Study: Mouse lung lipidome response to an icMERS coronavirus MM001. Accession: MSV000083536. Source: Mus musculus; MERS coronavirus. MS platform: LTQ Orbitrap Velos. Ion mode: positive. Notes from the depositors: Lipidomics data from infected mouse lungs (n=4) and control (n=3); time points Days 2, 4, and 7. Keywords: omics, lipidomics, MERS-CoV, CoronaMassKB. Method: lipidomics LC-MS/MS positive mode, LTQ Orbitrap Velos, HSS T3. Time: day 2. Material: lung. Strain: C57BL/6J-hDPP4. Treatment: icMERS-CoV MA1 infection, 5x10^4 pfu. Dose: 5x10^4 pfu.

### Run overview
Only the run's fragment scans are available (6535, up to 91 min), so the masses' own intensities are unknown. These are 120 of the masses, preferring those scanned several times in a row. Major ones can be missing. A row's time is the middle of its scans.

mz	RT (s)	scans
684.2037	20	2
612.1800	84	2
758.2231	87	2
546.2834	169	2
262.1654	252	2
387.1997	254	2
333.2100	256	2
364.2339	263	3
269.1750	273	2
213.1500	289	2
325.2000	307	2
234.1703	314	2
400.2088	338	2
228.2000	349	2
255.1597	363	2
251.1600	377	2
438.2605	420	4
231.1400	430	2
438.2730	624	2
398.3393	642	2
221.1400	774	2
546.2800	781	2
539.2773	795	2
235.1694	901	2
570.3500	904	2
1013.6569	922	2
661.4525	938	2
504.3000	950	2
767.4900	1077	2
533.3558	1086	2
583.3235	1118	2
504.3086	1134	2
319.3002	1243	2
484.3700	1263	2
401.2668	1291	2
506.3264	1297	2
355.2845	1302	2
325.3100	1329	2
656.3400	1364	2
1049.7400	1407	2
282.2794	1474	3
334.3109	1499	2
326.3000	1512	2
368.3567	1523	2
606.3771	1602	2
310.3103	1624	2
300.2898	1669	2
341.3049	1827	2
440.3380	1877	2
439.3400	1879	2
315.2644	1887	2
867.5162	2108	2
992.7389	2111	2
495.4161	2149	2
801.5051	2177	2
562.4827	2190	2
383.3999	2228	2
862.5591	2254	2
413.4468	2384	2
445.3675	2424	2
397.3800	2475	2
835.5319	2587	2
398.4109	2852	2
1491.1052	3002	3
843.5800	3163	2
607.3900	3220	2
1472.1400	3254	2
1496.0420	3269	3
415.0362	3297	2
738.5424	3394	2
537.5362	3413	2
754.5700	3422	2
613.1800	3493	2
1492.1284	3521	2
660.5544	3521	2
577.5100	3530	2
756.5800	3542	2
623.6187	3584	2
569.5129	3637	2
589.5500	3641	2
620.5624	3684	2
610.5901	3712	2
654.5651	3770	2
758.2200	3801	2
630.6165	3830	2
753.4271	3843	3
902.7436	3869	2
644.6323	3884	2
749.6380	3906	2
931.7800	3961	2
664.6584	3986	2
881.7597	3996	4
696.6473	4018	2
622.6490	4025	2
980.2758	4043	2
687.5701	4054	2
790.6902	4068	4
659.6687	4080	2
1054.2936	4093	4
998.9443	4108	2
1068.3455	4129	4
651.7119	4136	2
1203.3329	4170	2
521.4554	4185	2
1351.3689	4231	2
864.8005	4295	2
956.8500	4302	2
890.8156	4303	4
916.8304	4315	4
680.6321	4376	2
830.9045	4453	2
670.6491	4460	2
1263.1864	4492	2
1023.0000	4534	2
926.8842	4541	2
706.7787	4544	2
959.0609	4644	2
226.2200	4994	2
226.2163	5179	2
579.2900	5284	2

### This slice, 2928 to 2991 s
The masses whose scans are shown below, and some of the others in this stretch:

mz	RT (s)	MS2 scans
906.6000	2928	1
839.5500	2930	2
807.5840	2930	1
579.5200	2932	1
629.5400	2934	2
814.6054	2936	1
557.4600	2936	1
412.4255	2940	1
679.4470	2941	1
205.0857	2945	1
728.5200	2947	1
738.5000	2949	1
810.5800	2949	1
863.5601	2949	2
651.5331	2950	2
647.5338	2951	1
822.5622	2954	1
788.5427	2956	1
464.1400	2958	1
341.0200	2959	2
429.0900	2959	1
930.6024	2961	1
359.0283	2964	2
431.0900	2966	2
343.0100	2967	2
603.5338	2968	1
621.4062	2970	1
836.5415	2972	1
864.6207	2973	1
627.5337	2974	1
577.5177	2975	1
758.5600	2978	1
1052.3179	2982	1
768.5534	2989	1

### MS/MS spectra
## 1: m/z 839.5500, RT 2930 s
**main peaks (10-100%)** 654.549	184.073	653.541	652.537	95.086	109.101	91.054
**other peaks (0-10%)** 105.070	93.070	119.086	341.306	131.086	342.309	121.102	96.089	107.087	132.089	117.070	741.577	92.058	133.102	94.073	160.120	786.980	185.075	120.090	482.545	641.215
Fragments with one fitting formula: 131.086 C10H11+, 121.102 C9H13+, 119.086 C9H11+, 117.070 C9H9+, 109.101 C8H13+, 107.087 C8H11+, 105.070 C8H9+, 95.086 C7H11+, 93.070 C7H9+, 91.054 C7H7+.

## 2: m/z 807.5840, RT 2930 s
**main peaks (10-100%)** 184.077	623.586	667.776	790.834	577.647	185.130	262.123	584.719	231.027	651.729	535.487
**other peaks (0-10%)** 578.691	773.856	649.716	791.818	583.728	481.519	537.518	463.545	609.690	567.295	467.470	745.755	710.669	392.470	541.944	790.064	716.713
Tentatively the lipid PC 34:2;O2 (C42H80NO10P, [M+NH4]+).
Assigned peaks:
  185.130 C9H17N2O2+
  262.123 C18H16NO+

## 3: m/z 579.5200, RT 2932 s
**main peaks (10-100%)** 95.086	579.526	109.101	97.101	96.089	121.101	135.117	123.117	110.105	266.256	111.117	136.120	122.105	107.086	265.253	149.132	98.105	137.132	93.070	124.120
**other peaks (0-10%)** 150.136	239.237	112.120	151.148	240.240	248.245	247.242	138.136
Fragments with one fitting formula: 151.148 C11H19+, 149.132 C11H17+, 135.117 C10H15+, 123.117 C9H15+, 121.101 C9H13+, 111.117 C8H15+, 109.101 C8H13+, 107.086 C8H11+, 97.101 C7H13+, 95.086 C7H11+, 93.070 C7H9+.

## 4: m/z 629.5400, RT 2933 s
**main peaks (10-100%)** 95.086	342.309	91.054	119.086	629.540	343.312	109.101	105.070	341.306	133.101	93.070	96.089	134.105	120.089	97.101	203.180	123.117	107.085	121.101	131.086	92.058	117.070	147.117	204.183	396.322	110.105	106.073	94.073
Fragments with one fitting formula: 147.117 C11H15+, 133.101 C10H13+, 131.086 C10H11+, 123.117 C9H15+, 121.101 C9H13+, 119.086 C9H11+, 117.070 C9H9+, 109.101 C8H13+, 107.085 C8H11+, 105.070 C8H9+, 97.101 C7H13+, 95.086 C7H11+, 93.070 C7H9+, 91.054 C7H7+. Possible markers: 91.054 (benzyl or tropylium).

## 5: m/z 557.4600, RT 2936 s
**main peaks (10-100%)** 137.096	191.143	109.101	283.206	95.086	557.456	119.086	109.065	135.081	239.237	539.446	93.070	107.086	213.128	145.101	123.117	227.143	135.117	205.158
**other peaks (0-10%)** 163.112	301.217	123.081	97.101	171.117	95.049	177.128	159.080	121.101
The ion is C36H61O4+.
Assigned peaks:
  93.070 C7H9+
  95.049 C6H7O+
  95.086 C7H11+
  97.101 C7H13+
  107.086 C8H11+
  109.065 C7H9O+
  109.101 C8H13+
  119.086 C9H11+
  121.101 C9H13+
  123.081 C8H11O+
  123.117 C9H15+
  135.081 C9H11O+
  135.117 C10H15+
  137.096 C9H13O+
  145.101 C11H13+
  159.080 C11H11O+
  163.112 C11H15O+
  171.117 C13H15+
  177.128 C12H17O+
  191.143 C13H19O+
  205.158 C14H21O+
  213.128 C15H17O+
  227.143 C16H19O+
  239.237 C16H31O+
  283.206 C20H27O+
  301.217 C20H29O2+
  539.446 C36H59O3+ (loss of H2O)
  557.456 precursor

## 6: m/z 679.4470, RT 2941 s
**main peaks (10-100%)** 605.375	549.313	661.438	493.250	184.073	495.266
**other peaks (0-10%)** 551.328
Losses from the precursor: H2O to 661.438. Ranked ion formulas (unconfirmed): C44H59N2O4+ 0.26.

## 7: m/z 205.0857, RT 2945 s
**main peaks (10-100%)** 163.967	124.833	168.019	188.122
Best ion formula, uncertain: C12H13O3+.

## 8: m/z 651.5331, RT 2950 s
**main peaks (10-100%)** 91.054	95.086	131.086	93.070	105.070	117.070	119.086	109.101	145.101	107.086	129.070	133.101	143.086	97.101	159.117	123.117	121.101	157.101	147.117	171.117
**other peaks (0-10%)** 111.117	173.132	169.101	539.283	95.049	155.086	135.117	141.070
Likely formula C43H72O5 ([M+H-H2O]+, ion C43H71O4+). Class: Glycerolipids.
Assigned peaks:
  91.054 C7H7+
  93.070 C7H9+
  95.049 C6H7O+
  95.086 C7H11+
  97.101 C7H13+
  105.070 C8H9+
  107.086 C8H11+
  109.101 C8H13+
  111.117 C8H15+
  117.070 C9H9+
  119.086 C9H11+
  121.101 C9H13+
  123.117 C9H15+
  129.070 C10H9+
  131.086 C10H11+
  133.101 C10H13+
  135.117 C10H15+
  141.070 C11H9+
  143.086 C11H11+
  145.101 C11H13+
  147.117 C11H15+
  155.086 C12H11+
  157.101 C12H13+
  159.117 C12H15+
  169.101 C13H13+
  171.117 C13H15+
  173.132 C13H17+

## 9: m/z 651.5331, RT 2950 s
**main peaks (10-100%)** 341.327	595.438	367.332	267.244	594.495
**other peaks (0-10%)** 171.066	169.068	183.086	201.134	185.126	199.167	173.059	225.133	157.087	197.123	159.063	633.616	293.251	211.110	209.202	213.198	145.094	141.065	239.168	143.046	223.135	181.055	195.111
The ion is C43H71O4+. This scan alone may not settle the call. Some main peaks are unassigned, so the spectrum may be mixed.

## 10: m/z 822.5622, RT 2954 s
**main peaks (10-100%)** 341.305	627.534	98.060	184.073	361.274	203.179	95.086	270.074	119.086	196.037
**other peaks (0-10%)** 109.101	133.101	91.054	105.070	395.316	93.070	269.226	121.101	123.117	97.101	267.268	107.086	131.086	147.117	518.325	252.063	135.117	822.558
Likely the lipid PS O-40:6 (C46H80NO9P, [M+H]+).
Assigned peaks:
  91.054 C7H7+
  93.070 C7H9+
  95.086 C7H11+
  97.101 C7H13+
  98.060 C5H8NO+
  105.070 C8H9+
  107.086 C8H11+
  109.101 C8H13+
  119.086 C9H11+
  121.101 C9H13+
  123.117 C9H15+
  131.086 C10H11+
  133.101 C10H13+
  184.073 C5H15NO4P+
  196.037 C5H11NO5P+
  203.179 C15H23+
  267.268 C18H35O+
  269.226 C20H29+
  270.074 C8H17NO7P+
  341.305 C21H41O3+
  361.274 C23H37O3+
  395.316 C24H43O4+
  627.534 C41H71O4+
  822.558 precursor

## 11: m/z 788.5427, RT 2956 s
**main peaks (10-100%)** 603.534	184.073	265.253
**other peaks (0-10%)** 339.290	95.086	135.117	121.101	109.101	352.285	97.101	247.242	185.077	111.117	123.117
phosphatidylserine; PS 36:2; C42H78NO10P; [M+H]+. Sum composition; the individual chains are not resolved.
Assigned peaks:
  95.086 C7H11+
  97.101 C7H13+
  109.101 C8H13+
  121.101 C9H13+
  135.117 C10H15+
  265.253 C18H33O+
  339.290 C21H39O3+
  352.285 C21H38NO3+
  603.534 C39H71O4+

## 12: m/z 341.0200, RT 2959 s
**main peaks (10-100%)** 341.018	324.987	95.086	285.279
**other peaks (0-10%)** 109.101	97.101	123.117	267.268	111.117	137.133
Fragments with one fitting formula: 137.133 C10H17+, 123.117 C9H15+, 111.117 C8H15+, 109.101 C8H13+, 97.101 C7H13+, 95.086 C7H11+.

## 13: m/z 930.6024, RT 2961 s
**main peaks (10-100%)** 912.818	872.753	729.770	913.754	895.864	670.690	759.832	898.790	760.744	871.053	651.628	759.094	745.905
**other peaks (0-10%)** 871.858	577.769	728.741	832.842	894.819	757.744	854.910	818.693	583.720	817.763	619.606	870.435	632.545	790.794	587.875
Best ion formula, uncertain: C49H89NO13P+. Some main peaks are unassigned, so the spectrum may be mixed.

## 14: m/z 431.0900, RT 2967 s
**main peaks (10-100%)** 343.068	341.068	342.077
Ranked ion formulas (unconfirmed): C20H19N2O7S+ 0.10.

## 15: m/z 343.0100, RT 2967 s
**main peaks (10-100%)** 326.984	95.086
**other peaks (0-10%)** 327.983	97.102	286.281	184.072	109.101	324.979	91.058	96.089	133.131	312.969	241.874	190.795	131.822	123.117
Fragments with one fitting formula: 109.101 C8H13+, 97.102 C7H13+, 95.086 C7H11+.

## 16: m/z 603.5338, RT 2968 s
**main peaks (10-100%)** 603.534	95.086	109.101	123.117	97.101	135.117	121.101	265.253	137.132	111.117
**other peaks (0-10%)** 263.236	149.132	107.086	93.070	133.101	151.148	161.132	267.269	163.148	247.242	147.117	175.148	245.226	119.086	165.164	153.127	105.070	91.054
Likely formula C39H72O5 ([M+H-H2O]+, ion C39H71O4+). Class: Glycerolipids.
Assigned peaks:
  91.054 C7H7+
  93.070 C7H9+
  95.086 C7H11+
  97.101 C7H13+
  105.070 C8H9+
  107.086 C8H11+
  109.101 C8H13+
  111.117 C8H15+
  119.086 C9H11+
  121.101 C9H13+
  123.117 C9H15+
  133.101 C10H13+
  135.117 C10H15+
  137.132 C10H17+
  147.117 C11H15+
  149.132 C11H17+
  151.148 C11H19+
  153.127 C10H17O+
  161.132 C12H17+
  163.148 C12H19+
  165.164 C12H21+
  175.148 C13H19+
  245.226 C18H29+
  247.242 C18H31+
  263.236 C18H31O+
  265.253 C18H33O+
  267.269 C18H35O+
  603.534 precursor

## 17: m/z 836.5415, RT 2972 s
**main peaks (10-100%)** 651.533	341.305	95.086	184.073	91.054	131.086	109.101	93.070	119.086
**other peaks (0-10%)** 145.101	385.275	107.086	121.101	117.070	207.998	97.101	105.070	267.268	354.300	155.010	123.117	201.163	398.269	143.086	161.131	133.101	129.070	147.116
[M+H]+ of PS 40:6, C46H78NO10P (rule-based lipid annotation).
Assigned peaks:
  91.054 C7H7+
  93.070 C7H9+
  95.086 C7H11+
  97.101 C7H13+
  105.070 C8H9+
  107.086 C8H11+
  109.101 C8H13+
  117.070 C9H9+
  119.086 C9H11+
  121.101 C9H13+
  123.117 C9H15+
  129.070 C10H9+
  131.086 C10H11+
  133.101 C10H13+
  143.086 C11H11+
  145.101 C11H13+
  155.010 C3H8O5P+
  161.131 C12H17+
  201.163 C15H21+
  267.268 C18H35O+
  341.305 C21H41O3+
  354.300 C21H40NO3+

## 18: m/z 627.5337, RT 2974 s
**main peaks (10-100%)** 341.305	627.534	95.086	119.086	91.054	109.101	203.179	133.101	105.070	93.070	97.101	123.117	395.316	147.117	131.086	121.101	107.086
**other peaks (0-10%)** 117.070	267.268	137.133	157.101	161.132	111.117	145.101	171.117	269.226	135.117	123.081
Likely formula C41H72O5 ([M+H-H2O]+, ion C41H71O4+). Class: Glycerolipids.
Assigned peaks:
  91.054 C7H7+
  93.070 C7H9+
  95.086 C7H11+
  97.101 C7H13+
  105.070 C8H9+
  107.086 C8H11+
  109.101 C8H13+
  111.117 C8H15+
  117.070 C9H9+
  119.086 C9H11+
  121.101 C9H13+
  123.081 C8H11O+
  123.117 C9H15+
  131.086 C10H11+
  133.101 C10H13+
  135.117 C10H15+
  137.133 C10H17+
  145.101 C11H13+
  147.117 C11H15+
  157.101 C12H13+
  161.132 C12H17+
  171.117 C13H15+
  203.179 C15H23+
  267.268 C18H35O+
  269.226 C20H29+
  341.305 C21H41O3+
  395.316 C24H43O4+
  627.534 precursor

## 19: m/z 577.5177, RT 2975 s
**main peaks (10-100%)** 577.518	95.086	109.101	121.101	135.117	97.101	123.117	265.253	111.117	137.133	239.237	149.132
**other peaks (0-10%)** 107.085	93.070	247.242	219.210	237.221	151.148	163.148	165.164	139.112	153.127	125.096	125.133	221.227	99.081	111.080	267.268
The ion is C37H69O4+. Class: Glycerolipids.
Assigned peaks:
  93.070 C7H9+
  95.086 C7H11+
  97.101 C7H13+
  99.081 C6H11O+
  107.085 C8H11+
  109.101 C8H13+
  111.117 C8H15+
  121.101 C9H13+
  123.117 C9H15+
  125.096 C8H13O+
  125.133 C9H17+
  135.117 C10H15+
  137.133 C10H17+
  139.112 C9H15O+
  149.132 C11H17+
  151.148 C11H19+
  153.127 C10H17O+
  163.148 C12H19+
  165.164 C12H21+
  219.210 C16H27+
  221.227 C16H29+
  237.221 C16H29O+
  239.237 C16H31O+
  247.242 C18H31+
  265.253 C18H33O+
  577.518 precursor

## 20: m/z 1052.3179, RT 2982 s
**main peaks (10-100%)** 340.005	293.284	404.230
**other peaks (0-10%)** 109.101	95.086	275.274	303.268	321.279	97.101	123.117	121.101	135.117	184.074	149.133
Fragments with one fitting formula: 123.117 C9H15+, 109.101 C8H13+, 97.101 C7H13+, 95.086 C7H11+.

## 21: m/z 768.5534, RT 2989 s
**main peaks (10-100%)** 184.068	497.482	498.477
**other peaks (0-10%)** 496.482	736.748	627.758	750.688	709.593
The ion is C43H79NO8P+. Some main peaks are unassigned, so the spectrum may be mixed.

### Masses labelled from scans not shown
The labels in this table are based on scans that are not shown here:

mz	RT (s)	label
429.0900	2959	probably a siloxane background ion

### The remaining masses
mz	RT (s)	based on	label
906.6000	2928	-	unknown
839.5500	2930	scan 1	unknown
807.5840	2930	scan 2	tentatively PC 34:2;O2, C42H80NO10P [M+NH4]+
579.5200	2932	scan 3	unknown
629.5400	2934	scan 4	unknown
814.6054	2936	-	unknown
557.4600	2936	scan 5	C36H61O4+
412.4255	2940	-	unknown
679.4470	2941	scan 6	unknown
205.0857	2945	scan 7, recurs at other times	tentatively C12H13O3+ (perhaps background, or a peak's tail)
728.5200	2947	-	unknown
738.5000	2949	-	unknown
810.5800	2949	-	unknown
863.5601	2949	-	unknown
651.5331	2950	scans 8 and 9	probably C43H72O5 [M+H-H2O]+
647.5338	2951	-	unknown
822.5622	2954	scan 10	likely PS O-40:6, C46H80NO9P [M+H]+
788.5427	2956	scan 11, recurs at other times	PS 36:2, C42H78NO10P [M+H]+ (perhaps background, or a peak's tail)
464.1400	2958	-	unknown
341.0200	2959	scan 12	unknown
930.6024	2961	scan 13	tentatively C49H89NO13P+ (the spectrum may be mixed)
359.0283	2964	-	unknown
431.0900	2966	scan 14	unknown
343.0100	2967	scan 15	unknown
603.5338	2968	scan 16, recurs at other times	probably C39H72O5 [M+H-H2O]+ (perhaps background, or a peak's tail)
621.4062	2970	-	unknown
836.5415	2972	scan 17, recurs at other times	PS 40:6, C46H78NO10P [M+H]+ (perhaps background, or a peak's tail)
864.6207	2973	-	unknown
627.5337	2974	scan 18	probably C41H72O5 [M+H-H2O]+
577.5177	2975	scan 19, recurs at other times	C37H69O4+ (perhaps background, or a peak's tail)
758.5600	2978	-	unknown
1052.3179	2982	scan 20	unknown
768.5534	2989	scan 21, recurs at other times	probably C43H79NO8P+ (the spectrum may be mixed) (perhaps background, or a peak's tail)